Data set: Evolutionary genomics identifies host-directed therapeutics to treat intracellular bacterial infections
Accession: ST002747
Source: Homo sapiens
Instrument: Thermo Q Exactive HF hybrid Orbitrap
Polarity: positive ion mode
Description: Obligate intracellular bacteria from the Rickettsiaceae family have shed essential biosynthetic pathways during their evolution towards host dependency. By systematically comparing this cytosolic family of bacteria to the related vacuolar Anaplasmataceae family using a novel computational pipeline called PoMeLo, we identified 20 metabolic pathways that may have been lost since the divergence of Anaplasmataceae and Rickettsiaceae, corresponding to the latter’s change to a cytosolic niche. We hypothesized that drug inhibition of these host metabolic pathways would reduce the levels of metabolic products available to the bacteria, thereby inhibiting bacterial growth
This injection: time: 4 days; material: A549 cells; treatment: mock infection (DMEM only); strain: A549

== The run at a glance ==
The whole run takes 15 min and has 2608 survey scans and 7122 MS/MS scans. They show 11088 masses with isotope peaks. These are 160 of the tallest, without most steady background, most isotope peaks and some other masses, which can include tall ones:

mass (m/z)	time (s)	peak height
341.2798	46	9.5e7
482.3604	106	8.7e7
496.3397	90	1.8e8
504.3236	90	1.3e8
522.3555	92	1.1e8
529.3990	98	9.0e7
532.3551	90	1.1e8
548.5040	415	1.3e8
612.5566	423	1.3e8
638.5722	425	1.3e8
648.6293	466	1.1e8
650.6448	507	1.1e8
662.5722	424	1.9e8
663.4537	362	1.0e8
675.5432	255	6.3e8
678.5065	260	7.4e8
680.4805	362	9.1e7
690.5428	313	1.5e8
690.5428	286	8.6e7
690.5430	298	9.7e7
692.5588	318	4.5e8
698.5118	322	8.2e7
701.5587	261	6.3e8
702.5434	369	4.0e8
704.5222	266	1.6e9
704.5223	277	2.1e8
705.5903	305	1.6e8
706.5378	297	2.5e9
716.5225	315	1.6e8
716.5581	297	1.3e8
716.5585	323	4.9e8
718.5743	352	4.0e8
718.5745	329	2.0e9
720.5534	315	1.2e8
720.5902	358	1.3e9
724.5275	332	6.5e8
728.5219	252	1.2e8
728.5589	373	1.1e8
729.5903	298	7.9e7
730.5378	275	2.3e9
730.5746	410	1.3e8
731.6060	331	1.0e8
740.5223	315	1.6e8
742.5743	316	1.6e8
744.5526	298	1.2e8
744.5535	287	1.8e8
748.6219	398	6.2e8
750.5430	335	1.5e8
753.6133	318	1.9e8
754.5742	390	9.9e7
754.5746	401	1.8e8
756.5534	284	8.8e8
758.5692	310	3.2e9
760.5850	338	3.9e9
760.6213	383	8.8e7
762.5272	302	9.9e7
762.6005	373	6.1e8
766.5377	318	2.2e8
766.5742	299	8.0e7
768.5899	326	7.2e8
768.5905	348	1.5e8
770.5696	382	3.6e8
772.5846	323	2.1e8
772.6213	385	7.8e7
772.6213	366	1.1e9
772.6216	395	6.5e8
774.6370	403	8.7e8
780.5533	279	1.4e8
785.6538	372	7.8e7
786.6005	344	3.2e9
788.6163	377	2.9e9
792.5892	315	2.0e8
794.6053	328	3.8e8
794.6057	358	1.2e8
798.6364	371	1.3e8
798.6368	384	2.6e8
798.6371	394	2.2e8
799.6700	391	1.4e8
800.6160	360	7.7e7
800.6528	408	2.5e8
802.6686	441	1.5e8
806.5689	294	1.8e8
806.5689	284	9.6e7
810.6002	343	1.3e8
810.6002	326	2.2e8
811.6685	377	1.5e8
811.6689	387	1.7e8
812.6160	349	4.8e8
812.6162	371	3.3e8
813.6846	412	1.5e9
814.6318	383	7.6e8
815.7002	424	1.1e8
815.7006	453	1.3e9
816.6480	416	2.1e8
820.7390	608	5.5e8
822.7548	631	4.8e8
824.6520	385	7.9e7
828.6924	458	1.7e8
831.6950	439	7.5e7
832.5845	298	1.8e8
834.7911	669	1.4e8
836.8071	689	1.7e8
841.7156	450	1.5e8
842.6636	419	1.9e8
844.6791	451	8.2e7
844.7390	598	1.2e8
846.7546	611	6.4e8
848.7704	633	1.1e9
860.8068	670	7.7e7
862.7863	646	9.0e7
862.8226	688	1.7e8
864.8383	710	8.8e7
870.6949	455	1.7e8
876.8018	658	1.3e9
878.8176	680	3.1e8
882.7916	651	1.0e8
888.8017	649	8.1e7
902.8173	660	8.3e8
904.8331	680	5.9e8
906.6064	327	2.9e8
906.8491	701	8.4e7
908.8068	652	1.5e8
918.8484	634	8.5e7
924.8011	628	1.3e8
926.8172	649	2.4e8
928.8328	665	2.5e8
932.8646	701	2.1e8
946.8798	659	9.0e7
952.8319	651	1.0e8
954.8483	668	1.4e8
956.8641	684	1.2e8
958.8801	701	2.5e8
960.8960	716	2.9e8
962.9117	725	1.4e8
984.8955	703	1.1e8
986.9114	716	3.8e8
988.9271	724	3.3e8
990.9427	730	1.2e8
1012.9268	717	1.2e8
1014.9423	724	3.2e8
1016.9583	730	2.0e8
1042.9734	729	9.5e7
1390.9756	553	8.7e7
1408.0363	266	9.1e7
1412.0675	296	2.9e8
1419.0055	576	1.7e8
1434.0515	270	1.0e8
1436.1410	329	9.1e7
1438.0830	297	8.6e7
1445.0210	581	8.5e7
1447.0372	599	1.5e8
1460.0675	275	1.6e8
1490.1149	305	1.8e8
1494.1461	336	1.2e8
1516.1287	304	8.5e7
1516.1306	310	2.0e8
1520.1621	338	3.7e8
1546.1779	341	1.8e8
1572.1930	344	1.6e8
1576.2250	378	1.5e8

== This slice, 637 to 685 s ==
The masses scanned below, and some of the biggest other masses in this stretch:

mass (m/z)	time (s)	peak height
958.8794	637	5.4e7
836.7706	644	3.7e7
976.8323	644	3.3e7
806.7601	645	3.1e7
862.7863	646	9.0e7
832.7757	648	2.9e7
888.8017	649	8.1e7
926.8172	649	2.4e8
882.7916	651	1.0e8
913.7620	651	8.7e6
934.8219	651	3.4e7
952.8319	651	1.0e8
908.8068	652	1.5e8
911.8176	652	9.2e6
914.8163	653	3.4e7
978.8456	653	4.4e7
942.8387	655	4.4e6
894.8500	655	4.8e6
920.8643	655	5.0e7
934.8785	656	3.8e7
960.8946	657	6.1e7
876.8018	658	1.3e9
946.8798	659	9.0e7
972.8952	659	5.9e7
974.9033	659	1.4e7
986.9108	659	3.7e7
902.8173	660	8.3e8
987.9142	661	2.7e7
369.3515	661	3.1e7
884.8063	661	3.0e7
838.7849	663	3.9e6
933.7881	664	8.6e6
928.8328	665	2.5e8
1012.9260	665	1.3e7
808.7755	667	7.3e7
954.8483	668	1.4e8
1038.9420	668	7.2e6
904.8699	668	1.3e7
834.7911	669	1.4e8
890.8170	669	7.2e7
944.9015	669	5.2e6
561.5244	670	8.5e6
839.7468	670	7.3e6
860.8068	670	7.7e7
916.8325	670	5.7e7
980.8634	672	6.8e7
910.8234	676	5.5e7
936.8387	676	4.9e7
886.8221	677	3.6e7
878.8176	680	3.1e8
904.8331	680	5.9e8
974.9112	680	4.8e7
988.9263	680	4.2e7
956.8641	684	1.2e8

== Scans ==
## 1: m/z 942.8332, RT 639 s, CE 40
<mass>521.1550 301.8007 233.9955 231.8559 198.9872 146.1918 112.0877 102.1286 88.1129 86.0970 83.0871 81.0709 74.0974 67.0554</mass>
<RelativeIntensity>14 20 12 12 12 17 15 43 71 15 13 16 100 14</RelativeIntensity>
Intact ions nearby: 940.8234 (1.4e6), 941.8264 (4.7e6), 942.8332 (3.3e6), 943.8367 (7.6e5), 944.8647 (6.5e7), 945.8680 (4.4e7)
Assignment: Low-mass fragments fit 112.0877 C5H10N3+, 102.1286 C6H16N+, 88.1129 C5H14N+, 86.0970 C5H12N+, 81.0709 C6H9+, 74.0974 C4H12N+. No formula scored well. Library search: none.

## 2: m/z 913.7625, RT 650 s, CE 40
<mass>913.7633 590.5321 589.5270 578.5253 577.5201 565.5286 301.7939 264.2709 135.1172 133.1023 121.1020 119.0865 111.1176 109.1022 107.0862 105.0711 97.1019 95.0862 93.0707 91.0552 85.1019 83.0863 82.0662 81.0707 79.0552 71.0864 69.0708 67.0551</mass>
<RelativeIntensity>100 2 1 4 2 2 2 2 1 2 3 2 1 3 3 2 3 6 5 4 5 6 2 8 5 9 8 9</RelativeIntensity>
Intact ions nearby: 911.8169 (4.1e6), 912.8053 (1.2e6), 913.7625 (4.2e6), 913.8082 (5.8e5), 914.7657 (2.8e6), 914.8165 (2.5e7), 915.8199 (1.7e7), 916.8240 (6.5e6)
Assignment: C59H102NaO5+; most likely C59H102O5 as [M+Na]+. No structure assigned.
Annotated peaks: 913.7633 C59H102NaO5+ precursor; 590.5321 C38H70O4+•; 577.5201 C35H70NaO4+; 135.1172 C10H15+; 133.1023 C10H13+; 121.1020 C9H13+; 119.0865 C9H11+; 111.1176 C8H15+; 109.1022 C8H13+; 107.0862 C8H11+; 105.0711 C8H9+; 97.1019 C7H13+; 95.0862 C7H11+; 93.0707 C7H9+; 91.0552 C7H7+; 85.1019 C6H13+; 83.0863 C6H11+; 81.0707 C6H9+; 79.0552 C6H7+; 71.0864 C5H11+; 69.0708 C5H9+; 67.0551 C5H7+

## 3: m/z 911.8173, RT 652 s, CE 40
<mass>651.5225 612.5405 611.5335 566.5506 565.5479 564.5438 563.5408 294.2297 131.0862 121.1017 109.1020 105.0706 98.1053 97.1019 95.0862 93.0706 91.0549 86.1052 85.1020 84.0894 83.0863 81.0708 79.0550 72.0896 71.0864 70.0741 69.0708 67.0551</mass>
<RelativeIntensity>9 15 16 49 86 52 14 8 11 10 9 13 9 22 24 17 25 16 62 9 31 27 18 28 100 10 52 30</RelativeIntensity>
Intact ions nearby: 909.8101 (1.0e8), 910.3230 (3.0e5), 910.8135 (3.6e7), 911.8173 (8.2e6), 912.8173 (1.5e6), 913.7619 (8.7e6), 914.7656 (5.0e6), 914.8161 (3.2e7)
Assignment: Low-mass fragments fit 131.0862 C10H11+, 121.1017 C9H13+, 109.1020 C8H13+, 105.0706 C8H9+, 97.1019 C7H13+, 95.0862 C7H11+, 93.0706 C7H9+, 91.0549 C7H7+, 85.1020 C6H13+, 83.0863 C6H11+, 81.0708 C6H9+, 79.0550 C6H7+, 71.0864 C5H11+, 69.0708 C5H9+, 67.0551 C5H7+. Commonly read as 91.0549 (benzyl or tropylium), though other structures fit. No formula scored well. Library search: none.

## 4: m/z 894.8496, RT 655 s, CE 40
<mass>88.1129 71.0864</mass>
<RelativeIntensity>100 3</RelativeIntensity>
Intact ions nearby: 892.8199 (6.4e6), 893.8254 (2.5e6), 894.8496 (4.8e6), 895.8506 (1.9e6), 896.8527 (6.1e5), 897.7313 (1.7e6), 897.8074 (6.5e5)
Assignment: Best ion formula, uncertain: C56H112NO6+.

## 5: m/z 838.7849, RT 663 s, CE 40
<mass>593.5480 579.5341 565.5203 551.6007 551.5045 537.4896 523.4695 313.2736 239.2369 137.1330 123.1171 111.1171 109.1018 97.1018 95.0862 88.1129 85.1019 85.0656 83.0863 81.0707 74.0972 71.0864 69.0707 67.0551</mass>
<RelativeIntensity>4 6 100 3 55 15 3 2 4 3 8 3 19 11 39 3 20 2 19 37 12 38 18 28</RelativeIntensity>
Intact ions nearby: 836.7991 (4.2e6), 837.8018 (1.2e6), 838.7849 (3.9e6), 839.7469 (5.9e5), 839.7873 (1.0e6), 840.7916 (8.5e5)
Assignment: Ion formula C52H104NO6+; adduct and structure open.
Annotated peaks: 537.4896 C34H65O4+; 123.1171 C9H15+; 109.1018 C8H13+; 97.1018 C7H13+; 95.0862 C7H11+; 85.1019 C6H13+; 83.0863 C6H11+; 81.0707 C6H9+; 71.0864 C5H11+; 69.0707 C5H9+; 67.0551 C5H7+

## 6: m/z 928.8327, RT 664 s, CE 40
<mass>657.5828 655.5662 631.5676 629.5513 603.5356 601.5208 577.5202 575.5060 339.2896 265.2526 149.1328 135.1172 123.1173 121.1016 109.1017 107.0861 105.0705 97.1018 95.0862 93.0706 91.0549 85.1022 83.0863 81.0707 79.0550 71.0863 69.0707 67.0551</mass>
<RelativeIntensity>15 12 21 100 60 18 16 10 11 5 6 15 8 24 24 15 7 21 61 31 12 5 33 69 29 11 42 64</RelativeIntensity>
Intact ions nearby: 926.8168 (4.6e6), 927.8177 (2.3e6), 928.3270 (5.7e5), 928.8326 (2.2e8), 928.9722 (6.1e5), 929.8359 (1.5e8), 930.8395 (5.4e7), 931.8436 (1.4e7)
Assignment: Lipid: TG 56:4 (C59H106O6, [M+NH4]+). Sum composition; the individual chains are not resolved.
Annotated peaks: 631.5676 C41H75O4+; 601.5208 C39H69O4+; 575.5060 C37H67O4+; 149.1328 C11H17+; 135.1172 C10H15+; 123.1173 C9H15+; 121.1016 C9H13+; 109.1017 C8H13+; 107.0861 C8H11+; 105.0705 C8H9+; 97.1018 C7H13+; 95.0862 C7H11+; 93.0706 C7H9+; 91.0549 C7H7+; 85.1022 C6H13+; 83.0863 C6H11+; 81.0707 C6H9+; 79.0550 C6H7+; 71.0863 C5H11+; 69.0707 C5H9+; 67.0551 C5H7+

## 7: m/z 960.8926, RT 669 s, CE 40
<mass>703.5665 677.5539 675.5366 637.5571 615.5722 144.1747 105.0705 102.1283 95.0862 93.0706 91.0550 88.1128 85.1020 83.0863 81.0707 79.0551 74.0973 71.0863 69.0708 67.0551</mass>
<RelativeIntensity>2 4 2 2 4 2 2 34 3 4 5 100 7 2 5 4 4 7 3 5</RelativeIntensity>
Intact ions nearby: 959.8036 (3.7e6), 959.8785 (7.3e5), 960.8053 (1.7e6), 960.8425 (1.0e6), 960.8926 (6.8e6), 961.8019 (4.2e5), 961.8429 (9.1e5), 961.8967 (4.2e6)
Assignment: Best ion formula, uncertain: C61H118NO6+. A better scan would help confirm this.
Annotated peaks: 91.0550 C7H7+; 85.1020 C6H13+; 81.0707 C6H9+; 79.0551 C6H7+; 71.0863 C5H11+; 67.0551 C5H7+

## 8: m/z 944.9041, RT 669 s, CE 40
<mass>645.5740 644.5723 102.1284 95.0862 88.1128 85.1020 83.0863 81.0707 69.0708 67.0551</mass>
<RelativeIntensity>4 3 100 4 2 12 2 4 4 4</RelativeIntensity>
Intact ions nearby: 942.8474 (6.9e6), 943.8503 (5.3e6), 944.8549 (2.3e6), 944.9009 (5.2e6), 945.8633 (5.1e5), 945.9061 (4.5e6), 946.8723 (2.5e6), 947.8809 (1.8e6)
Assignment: Low-mass fragments fit 102.1284 C6H16N+, 85.1020 C6H13+. No formula scored well. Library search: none.

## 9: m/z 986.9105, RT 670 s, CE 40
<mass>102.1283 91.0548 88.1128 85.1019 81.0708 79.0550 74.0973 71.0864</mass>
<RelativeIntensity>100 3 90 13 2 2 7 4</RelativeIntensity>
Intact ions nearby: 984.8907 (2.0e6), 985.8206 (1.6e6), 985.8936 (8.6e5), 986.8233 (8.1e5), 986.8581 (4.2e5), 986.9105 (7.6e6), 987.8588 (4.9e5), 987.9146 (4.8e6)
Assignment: Ion formula C63H120NO6+; adduct and structure open. A better scan would help confirm this.
Annotated peaks: 85.1019 C6H13+; 71.0864 C5H11+

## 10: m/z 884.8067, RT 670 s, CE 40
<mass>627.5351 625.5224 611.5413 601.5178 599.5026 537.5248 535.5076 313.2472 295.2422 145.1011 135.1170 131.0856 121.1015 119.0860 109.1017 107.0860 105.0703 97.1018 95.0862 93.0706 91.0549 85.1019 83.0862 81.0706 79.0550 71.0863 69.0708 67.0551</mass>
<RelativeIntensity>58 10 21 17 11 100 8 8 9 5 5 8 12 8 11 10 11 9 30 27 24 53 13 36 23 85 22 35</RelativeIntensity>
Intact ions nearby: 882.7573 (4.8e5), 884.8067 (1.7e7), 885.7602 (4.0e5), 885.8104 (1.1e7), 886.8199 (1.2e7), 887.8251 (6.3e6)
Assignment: Best ion formula, uncertain: C57H106NO5+.
Annotated peaks: 611.5413 C41H71O3+; 145.1011 C11H13+; 135.1170 C10H15+; 131.0856 C10H11+; 121.1015 C9H13+; 119.0860 C9H11+; 109.1017 C8H13+; 107.0860 C8H11+; 105.0703 C8H9+; 97.1018 C7H13+; 95.0862 C7H11+; 93.0706 C7H9+; 91.0549 C7H7+; 85.1019 C6H13+; 83.0862 C6H11+; 81.0706 C6H9+; 79.0550 C6H7+; 71.0863 C5H11+; 69.0708 C5H9+; 67.0551 C5H7+

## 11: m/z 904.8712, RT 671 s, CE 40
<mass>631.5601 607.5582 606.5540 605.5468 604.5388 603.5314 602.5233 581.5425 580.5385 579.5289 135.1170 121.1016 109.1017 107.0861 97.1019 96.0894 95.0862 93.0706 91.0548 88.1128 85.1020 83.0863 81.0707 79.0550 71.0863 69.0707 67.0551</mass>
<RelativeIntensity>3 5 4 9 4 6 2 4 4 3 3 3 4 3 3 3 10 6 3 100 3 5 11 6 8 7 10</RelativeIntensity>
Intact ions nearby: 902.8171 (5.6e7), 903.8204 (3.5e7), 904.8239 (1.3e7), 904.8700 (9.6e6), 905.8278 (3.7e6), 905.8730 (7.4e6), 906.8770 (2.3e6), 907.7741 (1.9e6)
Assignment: Low-mass fragments fit 95.0862 C7H11+, 93.0706 C7H9+, 88.1128 C5H14N+, 81.0707 C6H9+, 79.0550 C6H7+, 71.0863 C5H11+, 69.0707 C5H9+, 67.0551 C5H7+. No formula scored well. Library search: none. The spectrum may be mixed.

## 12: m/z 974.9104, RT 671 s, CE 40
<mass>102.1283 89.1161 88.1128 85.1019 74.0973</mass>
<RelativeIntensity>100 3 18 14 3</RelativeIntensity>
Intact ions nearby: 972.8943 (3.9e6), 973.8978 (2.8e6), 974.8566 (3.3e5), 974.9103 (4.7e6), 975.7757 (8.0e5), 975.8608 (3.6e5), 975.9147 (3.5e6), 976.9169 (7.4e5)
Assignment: Best ion formula, uncertain: C62H120NO6+. A better scan would help confirm this.
Annotated peaks: 85.1019 C6H13+

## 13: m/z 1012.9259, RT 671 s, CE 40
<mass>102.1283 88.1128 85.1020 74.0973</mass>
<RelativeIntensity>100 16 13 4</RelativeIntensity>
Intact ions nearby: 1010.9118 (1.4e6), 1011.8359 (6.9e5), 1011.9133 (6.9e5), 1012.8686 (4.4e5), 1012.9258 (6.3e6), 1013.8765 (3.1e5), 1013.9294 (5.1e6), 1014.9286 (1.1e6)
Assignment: Best ion formula, uncertain: C65H122NO6+. Likely class: Glycerolipids.
Annotated peaks: 85.1020 C6H13+

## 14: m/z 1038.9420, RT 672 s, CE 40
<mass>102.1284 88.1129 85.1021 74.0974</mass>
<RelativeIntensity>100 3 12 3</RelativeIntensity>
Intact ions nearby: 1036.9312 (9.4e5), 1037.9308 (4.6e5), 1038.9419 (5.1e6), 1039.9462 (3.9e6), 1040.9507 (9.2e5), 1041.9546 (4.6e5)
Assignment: Low-mass fragments fit 102.1284 C6H16N+, 85.1021 C6H13+. No formula scored well. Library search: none.

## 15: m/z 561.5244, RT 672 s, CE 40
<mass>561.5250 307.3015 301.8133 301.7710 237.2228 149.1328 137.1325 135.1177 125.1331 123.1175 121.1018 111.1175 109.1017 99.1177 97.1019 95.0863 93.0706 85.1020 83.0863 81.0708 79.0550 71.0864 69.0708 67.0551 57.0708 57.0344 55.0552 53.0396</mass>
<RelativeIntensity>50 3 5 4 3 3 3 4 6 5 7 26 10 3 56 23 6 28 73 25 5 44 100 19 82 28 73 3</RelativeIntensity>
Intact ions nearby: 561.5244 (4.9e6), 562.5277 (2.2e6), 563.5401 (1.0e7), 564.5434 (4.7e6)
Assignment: Low-mass fragments fit 125.1331 C9H17+, 121.1018 C9H13+, 111.1175 C8H15+, 109.1017 C8H13+, 97.1019 C7H13+, 95.0863 C7H11+, 93.0706 C7H9+, 85.1020 C6H13+, 83.0863 C6H11+, 81.0708 C6H9+, 71.0864 C5H11+, 69.0708 C5H9+, 67.0551 C5H7+. No formula scored well. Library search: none.

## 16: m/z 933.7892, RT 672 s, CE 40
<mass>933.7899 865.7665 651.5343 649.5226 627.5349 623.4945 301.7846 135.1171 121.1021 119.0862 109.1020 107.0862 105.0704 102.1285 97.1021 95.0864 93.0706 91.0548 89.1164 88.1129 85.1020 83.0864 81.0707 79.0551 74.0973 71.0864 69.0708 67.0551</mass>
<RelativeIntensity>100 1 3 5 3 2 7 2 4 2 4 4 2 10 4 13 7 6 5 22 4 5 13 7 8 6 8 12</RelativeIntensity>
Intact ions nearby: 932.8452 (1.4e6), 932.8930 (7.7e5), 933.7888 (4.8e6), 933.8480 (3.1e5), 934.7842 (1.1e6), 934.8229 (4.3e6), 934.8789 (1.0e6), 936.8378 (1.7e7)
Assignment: Elutes with scan 6, and the two masses fit one molecule, C59H106O6, as [M+NH4]+ there and [M+Na]+ here. That would make the ion C59H106NaO6+.
Annotated peaks: 933.7899 C59H106NaO6+ precursor; 651.5343 C41H72NaO4+; 649.5226 C41H70NaO4+; 627.5349 C39H72NaO4+; 135.1171 C10H15+; 121.1021 C9H13+; 119.0862 C9H11+; 109.1020 C8H13+; 107.0862 C8H11+; 105.0704 C8H9+; 97.1021 C7H13+; 95.0864 C7H11+; 93.0706 C7H9+; 91.0548 C7H7+; 85.1020 C6H13+; 83.0864 C6H11+; 81.0707 C6H9+; 79.0551 C6H7+; 71.0864 C5H11+; 69.0708 C5H9+; 67.0551 C5H7+

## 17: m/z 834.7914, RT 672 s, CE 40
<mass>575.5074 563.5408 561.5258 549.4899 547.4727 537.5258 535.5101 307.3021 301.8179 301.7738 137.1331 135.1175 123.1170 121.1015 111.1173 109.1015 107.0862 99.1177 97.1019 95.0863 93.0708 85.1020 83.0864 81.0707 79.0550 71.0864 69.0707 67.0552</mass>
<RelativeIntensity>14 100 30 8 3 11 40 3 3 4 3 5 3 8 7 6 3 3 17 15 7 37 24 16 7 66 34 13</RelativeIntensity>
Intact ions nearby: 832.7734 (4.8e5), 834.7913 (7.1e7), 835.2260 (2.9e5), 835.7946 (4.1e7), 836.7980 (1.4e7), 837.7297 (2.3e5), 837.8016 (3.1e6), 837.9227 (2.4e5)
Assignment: Ion formula C53H104NO5+; adduct and structure open.
Annotated peaks: 561.5258 C37H69O3+; 549.4899 C35H65O4+; 537.5258 C35H69O3+; 535.5101 C35H67O3+; 135.1175 C10H15+; 121.1015 C9H13+; 111.1173 C8H15+; 109.1015 C8H13+; 97.1019 C7H13+; 95.0863 C7H11+; 93.0708 C7H9+; 85.1020 C6H13+; 83.0864 C6H11+; 81.0707 C6H9+; 79.0550 C6H7+; 71.0864 C5H11+; 69.0707 C5H9+; 67.0552 C5H7+

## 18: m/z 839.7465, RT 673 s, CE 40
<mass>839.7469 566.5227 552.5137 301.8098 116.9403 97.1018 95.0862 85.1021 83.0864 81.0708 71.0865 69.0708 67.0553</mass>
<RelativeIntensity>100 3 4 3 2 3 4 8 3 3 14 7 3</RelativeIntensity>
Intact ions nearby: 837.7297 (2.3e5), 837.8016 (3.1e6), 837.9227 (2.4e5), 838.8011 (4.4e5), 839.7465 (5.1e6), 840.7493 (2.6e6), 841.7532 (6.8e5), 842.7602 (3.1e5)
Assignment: Best ion formula, uncertain: C53H100NaO5+.
Annotated peaks: 839.7469 C53H100NaO5+ precursor; 97.1018 C7H13+; 95.0862 C7H11+; 85.1021 C6H13+; 83.0864 C6H11+; 81.0708 C6H9+; 71.0865 C5H11+; 69.0708 C5H9+; 67.0553 C5H7+

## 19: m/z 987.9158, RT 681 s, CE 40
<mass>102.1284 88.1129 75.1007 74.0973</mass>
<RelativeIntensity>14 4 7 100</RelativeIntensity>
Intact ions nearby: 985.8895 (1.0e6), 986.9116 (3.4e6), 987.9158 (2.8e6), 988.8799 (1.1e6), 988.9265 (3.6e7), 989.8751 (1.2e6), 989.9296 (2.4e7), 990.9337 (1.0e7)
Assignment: Best ion formula, uncertain: C63H120NO6+. The selected precursor is its M+1 isotope peak.

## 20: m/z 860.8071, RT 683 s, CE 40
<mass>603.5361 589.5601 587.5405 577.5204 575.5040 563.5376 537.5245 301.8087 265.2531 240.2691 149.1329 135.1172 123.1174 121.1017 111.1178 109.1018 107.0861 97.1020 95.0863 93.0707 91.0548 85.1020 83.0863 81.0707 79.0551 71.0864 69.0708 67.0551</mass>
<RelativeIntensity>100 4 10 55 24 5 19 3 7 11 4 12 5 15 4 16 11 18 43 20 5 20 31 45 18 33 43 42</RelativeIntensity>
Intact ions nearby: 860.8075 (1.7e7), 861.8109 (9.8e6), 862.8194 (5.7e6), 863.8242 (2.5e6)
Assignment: Best ion formula, uncertain: C55H106NO5+.
Annotated peaks: 589.5601 C39H73O3+; 577.5204 C37H69O4+; 240.2691 C16H34N+; 149.1329 C11H17+; 135.1172 C10H15+; 123.1174 C9H15+; 121.1017 C9H13+; 109.1018 C8H13+; 107.0861 C8H11+; 97.1020 C7H13+; 95.0863 C7H11+; 93.0707 C7H9+; 91.0548 C7H7+; 85.1020 C6H13+; 83.0863 C6H11+; 81.0707 C6H9+; 79.0551 C6H7+; 71.0864 C5H11+; 69.0708 C5H9+; 67.0551 C5H7+

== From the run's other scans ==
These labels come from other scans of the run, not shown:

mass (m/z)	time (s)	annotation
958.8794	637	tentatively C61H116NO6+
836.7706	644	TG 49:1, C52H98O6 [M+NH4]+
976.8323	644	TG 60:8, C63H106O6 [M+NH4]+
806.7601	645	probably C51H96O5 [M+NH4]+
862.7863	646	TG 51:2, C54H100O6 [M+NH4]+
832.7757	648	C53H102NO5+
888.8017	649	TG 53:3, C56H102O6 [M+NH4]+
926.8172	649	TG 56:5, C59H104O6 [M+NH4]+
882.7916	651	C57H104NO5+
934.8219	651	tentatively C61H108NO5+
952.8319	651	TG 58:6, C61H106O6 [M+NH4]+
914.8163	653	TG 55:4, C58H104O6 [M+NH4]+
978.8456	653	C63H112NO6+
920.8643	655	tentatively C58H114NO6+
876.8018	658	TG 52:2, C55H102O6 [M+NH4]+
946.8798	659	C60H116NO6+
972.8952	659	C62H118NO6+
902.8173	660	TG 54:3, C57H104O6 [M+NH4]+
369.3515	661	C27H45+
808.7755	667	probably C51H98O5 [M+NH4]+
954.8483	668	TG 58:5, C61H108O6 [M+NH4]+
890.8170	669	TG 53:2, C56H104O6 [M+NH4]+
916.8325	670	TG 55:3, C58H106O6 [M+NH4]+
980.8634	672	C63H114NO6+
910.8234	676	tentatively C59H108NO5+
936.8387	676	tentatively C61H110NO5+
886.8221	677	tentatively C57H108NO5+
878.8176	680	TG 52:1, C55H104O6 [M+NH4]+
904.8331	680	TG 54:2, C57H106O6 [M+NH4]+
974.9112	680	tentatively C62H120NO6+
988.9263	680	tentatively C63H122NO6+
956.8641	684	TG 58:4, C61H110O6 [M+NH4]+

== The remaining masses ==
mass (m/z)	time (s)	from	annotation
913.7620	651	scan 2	probably C59H102O5 [M+Na]+
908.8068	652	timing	probably [M+NH4]+ of the molecule that gives 913.7620 (C59H102O5)
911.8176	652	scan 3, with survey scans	probably an isotope peak of 908.8068
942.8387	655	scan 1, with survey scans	probably an isotope peak of 940.8324
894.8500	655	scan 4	tentatively C56H112NO6+
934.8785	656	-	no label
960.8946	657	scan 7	tentatively C61H118NO6+
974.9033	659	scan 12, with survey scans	probably an isotope peak of 972.8952, and not the ion that its scan alone suggests
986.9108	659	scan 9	probably C63H120NO6+
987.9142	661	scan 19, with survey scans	probably an isotope peak of 986.9108
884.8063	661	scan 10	tentatively C57H106NO5+
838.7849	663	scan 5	C52H104NO6+
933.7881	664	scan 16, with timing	probably [M+Na]+ of the molecule that gives 928.8328 (TG 56:4)
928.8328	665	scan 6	TG 56:4, C59H106O6 [M+NH4]+
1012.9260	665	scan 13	tentatively C65H122NO6+
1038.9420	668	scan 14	no label
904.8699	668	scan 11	no label
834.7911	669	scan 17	C53H104NO5+
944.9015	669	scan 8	no label
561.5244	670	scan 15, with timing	probably an in-source fragment of the molecule that gives 834.7911 (C53H104NO5+)
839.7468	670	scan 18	tentatively C53H100NaO5+
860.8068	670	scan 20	tentatively C55H106NO5+

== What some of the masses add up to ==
- At 651 s, 2 masses probably come from one molecule, C59H102O5: 913.7620 [M+Na]+ and 908.8068 [M+NH4]+.
- At 665 s, 2 masses probably come from one molecule, TG 56:4 (C59H106O6): 928.8328 [M+NH4]+ and 933.7881 [M+Na]+.